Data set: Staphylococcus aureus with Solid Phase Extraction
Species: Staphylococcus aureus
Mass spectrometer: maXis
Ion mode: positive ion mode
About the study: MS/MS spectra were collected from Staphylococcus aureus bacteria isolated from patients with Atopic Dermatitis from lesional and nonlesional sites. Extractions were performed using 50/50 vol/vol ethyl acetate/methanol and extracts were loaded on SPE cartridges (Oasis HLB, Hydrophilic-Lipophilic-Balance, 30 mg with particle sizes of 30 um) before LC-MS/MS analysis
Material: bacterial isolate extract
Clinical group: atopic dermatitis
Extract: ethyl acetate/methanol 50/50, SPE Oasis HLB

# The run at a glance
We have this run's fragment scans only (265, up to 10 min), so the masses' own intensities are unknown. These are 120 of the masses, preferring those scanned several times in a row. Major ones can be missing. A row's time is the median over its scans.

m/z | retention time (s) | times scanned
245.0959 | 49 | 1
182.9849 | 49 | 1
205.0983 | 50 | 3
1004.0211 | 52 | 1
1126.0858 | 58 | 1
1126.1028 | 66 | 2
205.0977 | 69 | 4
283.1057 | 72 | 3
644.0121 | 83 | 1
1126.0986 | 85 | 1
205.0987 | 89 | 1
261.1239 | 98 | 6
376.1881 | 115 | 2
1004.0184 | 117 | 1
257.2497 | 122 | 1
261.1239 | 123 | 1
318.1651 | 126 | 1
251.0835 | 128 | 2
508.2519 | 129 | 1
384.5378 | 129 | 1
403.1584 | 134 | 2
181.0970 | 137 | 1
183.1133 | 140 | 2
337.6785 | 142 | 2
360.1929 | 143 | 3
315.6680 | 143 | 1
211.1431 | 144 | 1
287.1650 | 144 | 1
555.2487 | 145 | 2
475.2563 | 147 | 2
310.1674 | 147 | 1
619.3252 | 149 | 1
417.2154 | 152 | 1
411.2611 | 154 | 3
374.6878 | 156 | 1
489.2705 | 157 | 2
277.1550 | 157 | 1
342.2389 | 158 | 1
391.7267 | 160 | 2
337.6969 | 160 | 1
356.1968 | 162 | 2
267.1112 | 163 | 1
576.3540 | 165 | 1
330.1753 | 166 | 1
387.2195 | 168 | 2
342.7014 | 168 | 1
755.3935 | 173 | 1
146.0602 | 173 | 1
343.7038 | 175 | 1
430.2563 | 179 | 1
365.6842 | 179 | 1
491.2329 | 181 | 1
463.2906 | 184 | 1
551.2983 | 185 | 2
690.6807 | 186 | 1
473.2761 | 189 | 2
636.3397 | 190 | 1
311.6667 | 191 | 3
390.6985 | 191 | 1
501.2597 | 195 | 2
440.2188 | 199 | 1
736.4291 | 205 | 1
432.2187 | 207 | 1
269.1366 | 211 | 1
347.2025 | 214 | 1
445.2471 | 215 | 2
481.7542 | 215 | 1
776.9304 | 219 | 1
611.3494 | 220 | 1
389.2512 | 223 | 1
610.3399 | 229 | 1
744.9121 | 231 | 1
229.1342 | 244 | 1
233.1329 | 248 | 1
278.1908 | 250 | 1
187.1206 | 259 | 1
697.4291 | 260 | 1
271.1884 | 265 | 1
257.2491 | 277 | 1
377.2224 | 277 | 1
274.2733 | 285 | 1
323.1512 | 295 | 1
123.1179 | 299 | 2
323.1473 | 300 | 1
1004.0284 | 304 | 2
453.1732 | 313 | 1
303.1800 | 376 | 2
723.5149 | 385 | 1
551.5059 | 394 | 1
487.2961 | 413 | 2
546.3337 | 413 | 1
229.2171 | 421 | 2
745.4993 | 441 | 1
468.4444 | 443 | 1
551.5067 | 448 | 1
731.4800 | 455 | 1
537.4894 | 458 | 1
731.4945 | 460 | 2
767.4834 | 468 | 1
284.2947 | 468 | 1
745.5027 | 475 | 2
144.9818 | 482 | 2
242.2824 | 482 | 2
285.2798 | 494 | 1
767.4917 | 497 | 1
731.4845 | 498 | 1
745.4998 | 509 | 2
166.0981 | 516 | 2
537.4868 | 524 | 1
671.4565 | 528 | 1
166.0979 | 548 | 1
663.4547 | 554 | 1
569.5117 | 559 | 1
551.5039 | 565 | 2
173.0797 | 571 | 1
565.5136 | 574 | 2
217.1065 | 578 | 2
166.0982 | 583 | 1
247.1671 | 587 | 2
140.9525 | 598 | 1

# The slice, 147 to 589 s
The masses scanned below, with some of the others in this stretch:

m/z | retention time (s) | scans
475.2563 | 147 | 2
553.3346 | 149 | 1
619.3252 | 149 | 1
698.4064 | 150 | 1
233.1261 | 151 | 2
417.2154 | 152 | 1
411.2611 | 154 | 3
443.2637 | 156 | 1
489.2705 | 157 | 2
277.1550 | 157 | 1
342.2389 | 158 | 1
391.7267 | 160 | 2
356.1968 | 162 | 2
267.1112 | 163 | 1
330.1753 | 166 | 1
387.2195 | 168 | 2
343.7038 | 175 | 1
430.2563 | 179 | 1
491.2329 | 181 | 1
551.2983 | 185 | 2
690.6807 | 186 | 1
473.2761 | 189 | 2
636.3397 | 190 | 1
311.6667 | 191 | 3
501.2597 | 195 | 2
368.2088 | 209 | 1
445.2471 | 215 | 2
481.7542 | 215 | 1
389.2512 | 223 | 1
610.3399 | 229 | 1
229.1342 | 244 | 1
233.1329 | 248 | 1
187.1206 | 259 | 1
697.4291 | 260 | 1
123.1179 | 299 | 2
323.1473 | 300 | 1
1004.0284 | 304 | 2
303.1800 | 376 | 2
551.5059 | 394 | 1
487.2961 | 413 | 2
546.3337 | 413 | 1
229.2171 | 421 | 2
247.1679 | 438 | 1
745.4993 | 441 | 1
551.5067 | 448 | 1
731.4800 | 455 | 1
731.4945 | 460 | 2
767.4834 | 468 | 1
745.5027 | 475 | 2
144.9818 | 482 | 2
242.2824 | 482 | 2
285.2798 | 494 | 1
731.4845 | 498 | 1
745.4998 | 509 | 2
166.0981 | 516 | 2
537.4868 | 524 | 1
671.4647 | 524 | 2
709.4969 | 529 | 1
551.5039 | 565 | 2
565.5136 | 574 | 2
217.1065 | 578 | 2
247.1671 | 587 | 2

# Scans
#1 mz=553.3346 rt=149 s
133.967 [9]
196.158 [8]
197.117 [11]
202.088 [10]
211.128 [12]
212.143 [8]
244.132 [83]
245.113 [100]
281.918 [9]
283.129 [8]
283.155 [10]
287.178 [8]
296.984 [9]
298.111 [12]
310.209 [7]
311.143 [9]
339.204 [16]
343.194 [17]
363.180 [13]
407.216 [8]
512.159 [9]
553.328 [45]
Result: Ion formula probably C26H45N6O7+. A better scan would help confirm this.
Candidates for C26H44N6O7 [M+H]+, with the chance of each:
  CC(C)CC(N)C(=O)N1CCCC1C(=O)NC(C(=O)N1CCCC1C(=O)NC(CCC(N)=O)C(=O)O)C(C)C (0.24)
  none of these (0.76)
Annotated peaks:
  197.117 C11H17O3+
  212.143 C15H18N+
  244.132 C15H18NO2+
  287.178 C22H23+
  311.143 C12H19N6O4+
  339.204 C16H27N4O4+
  363.180 C20H27O6+ (C6H18N6O lost)
  407.216 C21H31N2O6+ (C5H14N4O lost)
  553.328 C26H45N6O7+ (precursor)

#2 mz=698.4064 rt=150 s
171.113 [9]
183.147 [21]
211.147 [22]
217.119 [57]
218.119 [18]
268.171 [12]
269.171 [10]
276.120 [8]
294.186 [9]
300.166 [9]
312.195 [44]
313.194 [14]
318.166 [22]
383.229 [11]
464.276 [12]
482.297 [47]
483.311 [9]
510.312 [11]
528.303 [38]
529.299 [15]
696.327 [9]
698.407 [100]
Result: Ion C32H56N7O10+, likely [M+H]+ of C32H55N7O10; structure open. Likely class: Polypeptides. A better scan would help confirm this.
Annotated peaks:
  171.113 C8H15N2O2+
  211.147 C16H19+
  698.407 C32H56N7O10+ (precursor)

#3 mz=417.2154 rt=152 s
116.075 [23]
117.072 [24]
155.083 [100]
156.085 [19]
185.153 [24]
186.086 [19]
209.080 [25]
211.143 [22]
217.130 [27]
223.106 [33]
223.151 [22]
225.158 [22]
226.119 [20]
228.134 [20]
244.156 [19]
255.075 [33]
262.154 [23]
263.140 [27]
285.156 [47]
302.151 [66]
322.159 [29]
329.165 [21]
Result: Ion C21H29N4O5+, likely [M+H]+ of C21H28N4O5; structure open. A better scan would help confirm this.
Candidates for C21H28N4O5 [M+H]+, with the chance of each:
  NCC(=O)N1CCCC1C(=O)NC(Cc1ccccc1)C(=O)N1CCCC1C(=O)O (in silico) (0.13)
  none of these (0.87)
Annotated peaks:
  155.083 C7H11N2O2+
  185.153 C11H21O2+
  186.086 C7H12N3O3+
  211.143 C11H19N2O2+
  223.106 C11H15N2O3+ (C10H14N2O2 lost)
  225.158 C12H21N2O2+ (C9H8N2O3 lost)
  228.134 C10H18N3O3+ (C11H11NO2 lost)
  255.075 C14H11N2O3+ (C7H18N2O2 lost)
  262.154 C14H20N3O2+ (C7H9NO3 lost)
  302.151 C16H20N3O3+ (C5H9NO2 lost)

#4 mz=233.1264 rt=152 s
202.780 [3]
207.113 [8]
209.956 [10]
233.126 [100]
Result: Ion formula probably C11H18N2NaO2+. This ion alone may not settle the call.

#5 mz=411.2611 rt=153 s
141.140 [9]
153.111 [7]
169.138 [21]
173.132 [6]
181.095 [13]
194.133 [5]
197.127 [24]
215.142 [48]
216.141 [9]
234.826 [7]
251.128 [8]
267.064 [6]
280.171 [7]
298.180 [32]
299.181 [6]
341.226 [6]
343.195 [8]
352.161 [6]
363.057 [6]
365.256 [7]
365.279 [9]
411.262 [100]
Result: Ion C20H35N4O5+, likely [M+H]+ of C20H34N4O5; structure open. A better scan would help confirm this.
Annotated peaks:
  141.140 C8H17N2+
  153.111 C7H13N4+
  173.132 C13H17+
  181.095 C9H13N2O2+
  197.127 C10H17N2O2+
  215.142 C15H19O+ (C5H16N4O4 lost)
  251.128 C14H19O4+ (C6H16N4O lost)
  280.171 C19H22NO+
  298.180 C19H24NO2+
  343.195 C15H27N4O5+ (C5H8 lost)
  365.256 C19H33N4O3+ (CH2O2 lost)
  411.262 C20H35N4O5+ (precursor)

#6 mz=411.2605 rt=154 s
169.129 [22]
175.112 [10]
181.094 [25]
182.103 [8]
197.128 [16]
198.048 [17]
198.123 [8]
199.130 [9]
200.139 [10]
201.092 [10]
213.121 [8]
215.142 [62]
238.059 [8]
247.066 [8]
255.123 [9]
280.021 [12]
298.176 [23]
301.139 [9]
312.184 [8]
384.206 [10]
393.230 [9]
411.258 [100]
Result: Ion C20H35N4O5+, likely [M+H]+ of C20H34N4O5; structure open. A better scan would help confirm this.
Annotated peaks:
  175.112 C12H15O+
  182.103 C6H16NO5+
  197.128 C10H17N2O2+
  198.123 C9H16N3O2+
  200.139 C9H18N3O2+
  201.092 C13H13O2+
  213.121 C10H17N2O3+ (C10H18N2O2 lost)
  215.142 C15H19O+ (C5H16N4O4 lost)
  255.123 C13H19O5+ (C7H16N4 lost)
  298.176 C14H24N3O4+ (C6H11NO lost)
  411.258 C20H35N4O5+ (precursor)

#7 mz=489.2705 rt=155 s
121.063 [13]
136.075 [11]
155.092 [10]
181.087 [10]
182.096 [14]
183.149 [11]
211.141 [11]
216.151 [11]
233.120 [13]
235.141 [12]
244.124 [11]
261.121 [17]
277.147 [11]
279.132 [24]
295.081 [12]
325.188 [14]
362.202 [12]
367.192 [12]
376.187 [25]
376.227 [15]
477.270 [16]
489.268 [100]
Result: [M+H]+ of C25H36N4O6; a weak lead is CC(C)CC(N)C(=O)N1CCCC1C(=O)NC(Cc1ccc(O)cc1)C(=O)N1CCCC1C(=O)O or something close to it. A better scan would help confirm this.
Candidates for C25H36N4O6 [M+H]+, with the chance of each:
  CC(C)CC(N)C(=O)N1CCCC1C(=O)NC(Cc1ccc(O)cc1)C(=O)N1CCCC1C(=O)O (0.27)
  CCC(C)C(N)C(=O)N1CCCC1C(=O)NC(Cc1ccc(O)cc1)C(=O)N1CCCC1C(=O)O (in silico) (0.04)
  none of these (0.69)
Annotated peaks:
  121.063 C8H9O+
  136.075 C8H10NO+
  155.092 C6H11N4O+
  181.087 C10H13O3+
  182.096 C13H12N+
  183.149 C10H19N2O+
  211.141 C6H19N4O4+
  277.147 C10H21N4O5+
  362.202 C19H28N3O4+ (C6H9NO2 lost)
  489.268 C25H37N4O6+ (precursor)

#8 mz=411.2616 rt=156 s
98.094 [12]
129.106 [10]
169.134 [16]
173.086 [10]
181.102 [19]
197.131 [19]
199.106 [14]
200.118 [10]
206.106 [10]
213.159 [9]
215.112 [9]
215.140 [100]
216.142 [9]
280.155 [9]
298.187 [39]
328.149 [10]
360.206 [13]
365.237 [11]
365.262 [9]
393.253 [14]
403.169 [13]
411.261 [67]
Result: Ion C20H35N4O5+, likely [M+H]+ of C20H34N4O5; structure open. A better scan would help confirm this.
Annotated peaks:
  169.134 C9H17N2O+
  181.102 C14H13+
  197.131 C15H17+
  199.106 C9H15N2O3+
  200.118 C12H14N3+
  213.159 C11H21N2O2+ (C9H14N2O3 lost)
  215.112 C8H15N4O3+ (C12H20O2 lost)
  215.140 C10H19N2O3+ (C10H16N2O2 lost)
  280.155 C15H22NO4+ (C5H13N3O lost)
  411.261 C20H35N4O5+ (precursor)

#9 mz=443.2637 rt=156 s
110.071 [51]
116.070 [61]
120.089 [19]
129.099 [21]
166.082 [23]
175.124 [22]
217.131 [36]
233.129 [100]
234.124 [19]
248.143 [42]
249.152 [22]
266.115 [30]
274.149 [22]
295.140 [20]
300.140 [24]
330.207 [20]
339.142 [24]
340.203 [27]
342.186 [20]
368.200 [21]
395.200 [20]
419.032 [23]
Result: Ion formula C22H36N4NaO4+; adduct and structure open. A better scan would help confirm this.
Annotated peaks:
  110.071 C5H8N3+
  116.070 C5H10NO2+
  175.124 C11H15N2+
  274.149 C13H21N3NaO2+ (C9H15NO2 lost)
  330.207 C20H28NO3+ (C2H8N3NaO lost)
  340.203 C20H26N3O2+

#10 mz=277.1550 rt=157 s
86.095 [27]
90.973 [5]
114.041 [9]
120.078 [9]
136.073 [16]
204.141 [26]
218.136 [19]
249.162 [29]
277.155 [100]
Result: Ion formula probably C15H21N2O3+. The call may need more than this one scan.

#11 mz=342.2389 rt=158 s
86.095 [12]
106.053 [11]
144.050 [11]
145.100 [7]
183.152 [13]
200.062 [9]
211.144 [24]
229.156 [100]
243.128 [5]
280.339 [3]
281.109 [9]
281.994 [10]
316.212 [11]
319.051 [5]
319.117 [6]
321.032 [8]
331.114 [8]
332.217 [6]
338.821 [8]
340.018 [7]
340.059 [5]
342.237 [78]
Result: [M+H]+ of C17H31N3O4; a weak lead is diprotin A, CCC(C)C(N)C(=O)N1CCCC1C(=O)NC(C(=O)O)C(C)CC or something close to it.
Candidates for C17H31N3O4 [M+H]+, with the chance of each:
  diprotin A, CCC(C)C(N)C(=O)N1CCCC1C(=O)NC(C(=O)O)C(C)CC (0.31)
  Leu-Pro-Ile, CCC(C)C(NC(=O)C1CCCN1C(=O)C(N)CC(C)C)C(=O)O (0.04)
  none of these (0.65)
Annotated peaks:
  86.095 C5H12N+
  145.100 C11H13+
  211.144 C11H19N2O2+ (C6H13NO2 lost)
  342.237 C17H32N3O4+ (precursor)

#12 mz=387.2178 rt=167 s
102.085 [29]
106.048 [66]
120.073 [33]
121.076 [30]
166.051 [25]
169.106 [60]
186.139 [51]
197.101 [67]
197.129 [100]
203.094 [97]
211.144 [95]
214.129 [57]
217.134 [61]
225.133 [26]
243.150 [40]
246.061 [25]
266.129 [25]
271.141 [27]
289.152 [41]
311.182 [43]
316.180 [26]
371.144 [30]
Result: Fragments with one fitting formula: 106.048 C3H8NO3+. No confident formula. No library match.

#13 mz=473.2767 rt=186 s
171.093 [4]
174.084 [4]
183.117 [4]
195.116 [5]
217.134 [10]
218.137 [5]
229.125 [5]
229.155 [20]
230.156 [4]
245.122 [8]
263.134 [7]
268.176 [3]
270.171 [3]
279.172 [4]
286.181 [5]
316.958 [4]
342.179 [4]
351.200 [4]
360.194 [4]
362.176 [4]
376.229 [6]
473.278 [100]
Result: Ion C25H37N4O5+, likely [M+H]+ of C25H36N4O5; structure open. A better scan would help confirm this.
Candidates for C25H36N4O5 [M+H]+, with the chance of each:
  CCC(C)C(NC(=O)C1CCCN1C(=O)C(Cc1ccccc1)NC(=O)C1CCCN1)C(=O)O (in silico) (0.15)
  CC(C)CC(NC(=O)C1CCCN1C(=O)C(Cc1ccccc1)NC(=O)C1CCCN1)C(=O)O (in silico) (0.03)
  none of these (0.82)
Annotated peaks:
  171.093 C11H11N2+
  183.117 C14H15+
  195.116 C15H15+
  217.134 C13H17N2O+
  229.155 C11H21N2O3+
  245.122 C9H17N4O4+
  263.134 C9H19N4O5+
  270.171 C14H24NO4+
  286.181 C18H24NO2+ (C7H13N3O3 lost)
  342.179 C19H24N3O3+ (C6H13NO2 lost)
  351.200 C17H27N4O4+ (C8H10O lost)
  362.176 C23H24NO3+
  473.278 C25H37N4O5+ (precursor)

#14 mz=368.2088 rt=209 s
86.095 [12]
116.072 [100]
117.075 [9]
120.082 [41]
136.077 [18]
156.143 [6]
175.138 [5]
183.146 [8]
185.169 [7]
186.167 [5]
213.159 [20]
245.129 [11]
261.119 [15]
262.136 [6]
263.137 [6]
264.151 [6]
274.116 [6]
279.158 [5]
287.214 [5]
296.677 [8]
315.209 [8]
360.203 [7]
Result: Fragments with one fitting formula: 116.072 C5H10NO2+, 86.095 C5H12N+. No confident formula. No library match.

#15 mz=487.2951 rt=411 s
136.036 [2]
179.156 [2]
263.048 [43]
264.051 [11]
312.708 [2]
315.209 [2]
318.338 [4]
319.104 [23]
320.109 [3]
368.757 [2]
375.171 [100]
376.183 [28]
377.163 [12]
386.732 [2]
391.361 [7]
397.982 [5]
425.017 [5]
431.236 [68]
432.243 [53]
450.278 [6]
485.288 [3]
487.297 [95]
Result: [M+H]+ of C29H43O4P; best candidate, uncertain: CC(C)(C)c1cc2c(c(C(C)(C)C)c1)OP(=O)(O)Oc1c(cc(C(C)(C)C)cc1C(C)(C)C)C2.
Candidates for C29H43O4P [M+H]+, with the chance of each:
  CC(C)(C)c1cc2c(c(C(C)(C)C)c1)OP(=O)(O)Oc1c(cc(C(C)(C)C)cc1C(C)(C)C)C2 (0.54)
  COP1(=O)Oc2c(cc(C(C)(C)C)cc2C(C)(C)C)-c2cc(C(C)(C)C)cc(C(C)(C)C)c2O1 (0.03)
  CC(C)(C)c1cc(C(C)(C)C)c2cc1Cc1cc(c(C(C)(C)C)cc1C(C)(C)C)OP(=O)(O)O2 (0.03)
  none of these (0.40)
Annotated peaks:
  375.171 C21H28O4P+ (C8H16 lost)
  431.236 C25H36O4P+ (C4H8 lost)
  487.297 C29H44O4P+ (precursor)

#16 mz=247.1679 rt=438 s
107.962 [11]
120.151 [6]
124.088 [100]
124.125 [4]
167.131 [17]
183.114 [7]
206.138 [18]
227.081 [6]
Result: Possibly a dimer of the ion at 124.088. Formula candidates: C16H23O2+, score 0.61. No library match.

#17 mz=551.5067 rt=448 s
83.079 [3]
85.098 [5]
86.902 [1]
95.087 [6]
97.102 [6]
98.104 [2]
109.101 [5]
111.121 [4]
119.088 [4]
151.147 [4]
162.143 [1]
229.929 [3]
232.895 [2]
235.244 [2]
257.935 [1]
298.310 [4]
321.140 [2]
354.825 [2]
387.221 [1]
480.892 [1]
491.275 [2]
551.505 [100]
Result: Fragments with one fitting formula: 109.101 C8H13+, 97.102 C7H13+. No confident formula. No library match.

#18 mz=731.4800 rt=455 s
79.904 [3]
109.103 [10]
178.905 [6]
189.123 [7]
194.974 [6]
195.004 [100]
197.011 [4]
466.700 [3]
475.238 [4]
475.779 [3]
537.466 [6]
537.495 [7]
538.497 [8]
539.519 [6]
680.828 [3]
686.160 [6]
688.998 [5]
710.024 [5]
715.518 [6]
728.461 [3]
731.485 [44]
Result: Ion formula probably C37H73NaO10P+.
Annotated peaks:
  189.123 C11H18NaO+
  475.238 C21H41NaO8P+
  539.519 C36H68NaO+ (CH5O9P lost)
  731.485 C37H73NaO10P+ (precursor)

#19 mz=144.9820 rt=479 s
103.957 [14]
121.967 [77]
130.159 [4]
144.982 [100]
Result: Ion formula probably C5H2N2NaS+. A better scan would help confirm this.

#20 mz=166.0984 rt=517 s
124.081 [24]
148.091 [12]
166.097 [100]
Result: Ion formula probably C8H12N3O+. A better scan would help confirm this.

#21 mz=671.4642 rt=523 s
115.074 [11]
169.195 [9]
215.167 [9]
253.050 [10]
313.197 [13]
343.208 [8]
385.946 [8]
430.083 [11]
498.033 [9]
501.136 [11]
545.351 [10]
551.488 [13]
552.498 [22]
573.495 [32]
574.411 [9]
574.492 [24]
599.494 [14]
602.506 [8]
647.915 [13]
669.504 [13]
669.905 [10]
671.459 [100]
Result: Ion formula probably C37H68O8P+.

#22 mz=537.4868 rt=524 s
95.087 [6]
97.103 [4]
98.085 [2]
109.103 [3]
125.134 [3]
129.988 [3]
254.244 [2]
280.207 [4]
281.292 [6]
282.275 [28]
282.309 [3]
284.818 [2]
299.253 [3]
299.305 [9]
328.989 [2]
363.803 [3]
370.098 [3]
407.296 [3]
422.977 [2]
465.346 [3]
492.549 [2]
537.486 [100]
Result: Fragments with one fitting formula: 125.134 C9H17+, 97.103 C7H13+. No confident formula. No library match.

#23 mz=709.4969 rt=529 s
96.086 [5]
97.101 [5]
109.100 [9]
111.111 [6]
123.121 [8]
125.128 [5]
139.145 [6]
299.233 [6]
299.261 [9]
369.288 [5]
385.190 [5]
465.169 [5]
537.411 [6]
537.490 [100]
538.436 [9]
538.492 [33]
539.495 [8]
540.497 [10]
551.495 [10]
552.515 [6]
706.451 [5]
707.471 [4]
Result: Ion C37H74O10P+, likely [M+H]+ of C37H73O10P; structure open.
Annotated peaks:
  97.101 C7H13+
  109.100 C8H13+
  299.233 C21H31O+
  537.490 C34H65O4+ (C3H9O6P lost)

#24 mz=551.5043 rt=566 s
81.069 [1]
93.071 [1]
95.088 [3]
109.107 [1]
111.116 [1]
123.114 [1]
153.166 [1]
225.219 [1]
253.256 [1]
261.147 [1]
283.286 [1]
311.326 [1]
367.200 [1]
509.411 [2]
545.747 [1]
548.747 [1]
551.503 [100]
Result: Fragments with one fitting formula: 111.116 C8H15+, 93.071 C7H9+. No confident formula. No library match.

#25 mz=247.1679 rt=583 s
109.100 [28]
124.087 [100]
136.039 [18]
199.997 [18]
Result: Ion formula probably C12H19N6+. A better scan would help confirm this.
Annotated peaks:
  109.100 C8H13+ (C4H6N6 lost)
  124.087 C6H10N3+ (C6H9N3 lost)

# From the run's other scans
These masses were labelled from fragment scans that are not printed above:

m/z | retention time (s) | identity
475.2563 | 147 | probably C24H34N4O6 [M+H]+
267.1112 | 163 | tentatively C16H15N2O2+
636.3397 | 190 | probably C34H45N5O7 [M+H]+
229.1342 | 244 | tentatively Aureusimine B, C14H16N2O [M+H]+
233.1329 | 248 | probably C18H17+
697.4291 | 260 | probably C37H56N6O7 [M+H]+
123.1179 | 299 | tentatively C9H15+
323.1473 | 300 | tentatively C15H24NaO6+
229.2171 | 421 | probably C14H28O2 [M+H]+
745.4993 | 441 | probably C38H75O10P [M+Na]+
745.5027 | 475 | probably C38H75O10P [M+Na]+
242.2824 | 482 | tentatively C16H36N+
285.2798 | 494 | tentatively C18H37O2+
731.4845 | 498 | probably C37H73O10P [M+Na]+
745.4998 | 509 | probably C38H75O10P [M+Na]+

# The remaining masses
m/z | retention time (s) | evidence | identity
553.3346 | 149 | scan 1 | tentatively C26H45N6O7+
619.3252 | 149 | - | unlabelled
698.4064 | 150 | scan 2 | probably C32H55N7O10 [M+H]+
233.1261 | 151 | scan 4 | tentatively C11H18N2NaO2+
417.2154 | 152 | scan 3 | probably C21H28N4O5 [M+H]+
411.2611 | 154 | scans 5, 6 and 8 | probably C20H34N4O5 [M+H]+
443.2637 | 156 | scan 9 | probably C22H36N4NaO4+
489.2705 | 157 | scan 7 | tentatively CC(C)CC(N)C(=O)N1CCCC1C(=O)NC(Cc1ccc(O)cc1)C(=O)N1CCCC1C(=O)O or an isomer, C25H36N4O6 [M+H]+
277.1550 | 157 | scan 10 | tentatively C15H21N2O3+
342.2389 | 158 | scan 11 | tentatively diprotin A or an isomer, C17H31N3O4 [M+H]+
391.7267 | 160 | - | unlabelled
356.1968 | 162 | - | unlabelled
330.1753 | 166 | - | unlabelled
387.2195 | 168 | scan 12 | unlabelled
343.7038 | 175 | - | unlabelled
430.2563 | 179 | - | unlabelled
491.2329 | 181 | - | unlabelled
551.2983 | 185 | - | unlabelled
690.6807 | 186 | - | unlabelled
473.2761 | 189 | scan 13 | probably C25H36N4O5 [M+H]+
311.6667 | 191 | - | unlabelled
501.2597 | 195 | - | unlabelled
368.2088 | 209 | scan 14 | unlabelled
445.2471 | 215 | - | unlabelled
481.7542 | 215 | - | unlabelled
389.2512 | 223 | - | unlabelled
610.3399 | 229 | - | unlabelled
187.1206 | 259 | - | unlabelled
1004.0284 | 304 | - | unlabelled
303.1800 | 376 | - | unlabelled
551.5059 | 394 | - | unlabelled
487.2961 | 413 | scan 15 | tentatively CC(C)(C)c1cc2c(c(C(C)(C)C)c1)OP(=O)(O)Oc1c(cc(C(C)(C)C)cc1C(C)(C)C)C2, C29H43O4P [M+H]+, usually a lab contaminant
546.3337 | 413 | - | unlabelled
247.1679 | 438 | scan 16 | unlabelled
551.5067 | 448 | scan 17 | unlabelled
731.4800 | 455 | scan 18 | tentatively C37H73NaO10P+
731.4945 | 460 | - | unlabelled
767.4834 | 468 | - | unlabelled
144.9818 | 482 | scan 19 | tentatively C5H2N2NaS+
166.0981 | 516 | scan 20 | tentatively C8H12N3O+
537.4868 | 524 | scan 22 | unlabelled
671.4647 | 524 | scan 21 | tentatively C37H68O8P+
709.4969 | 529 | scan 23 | probably C37H73O10P [M+H]+
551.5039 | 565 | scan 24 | unlabelled
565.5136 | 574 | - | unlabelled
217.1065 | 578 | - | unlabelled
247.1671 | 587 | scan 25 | tentatively C12H19N6+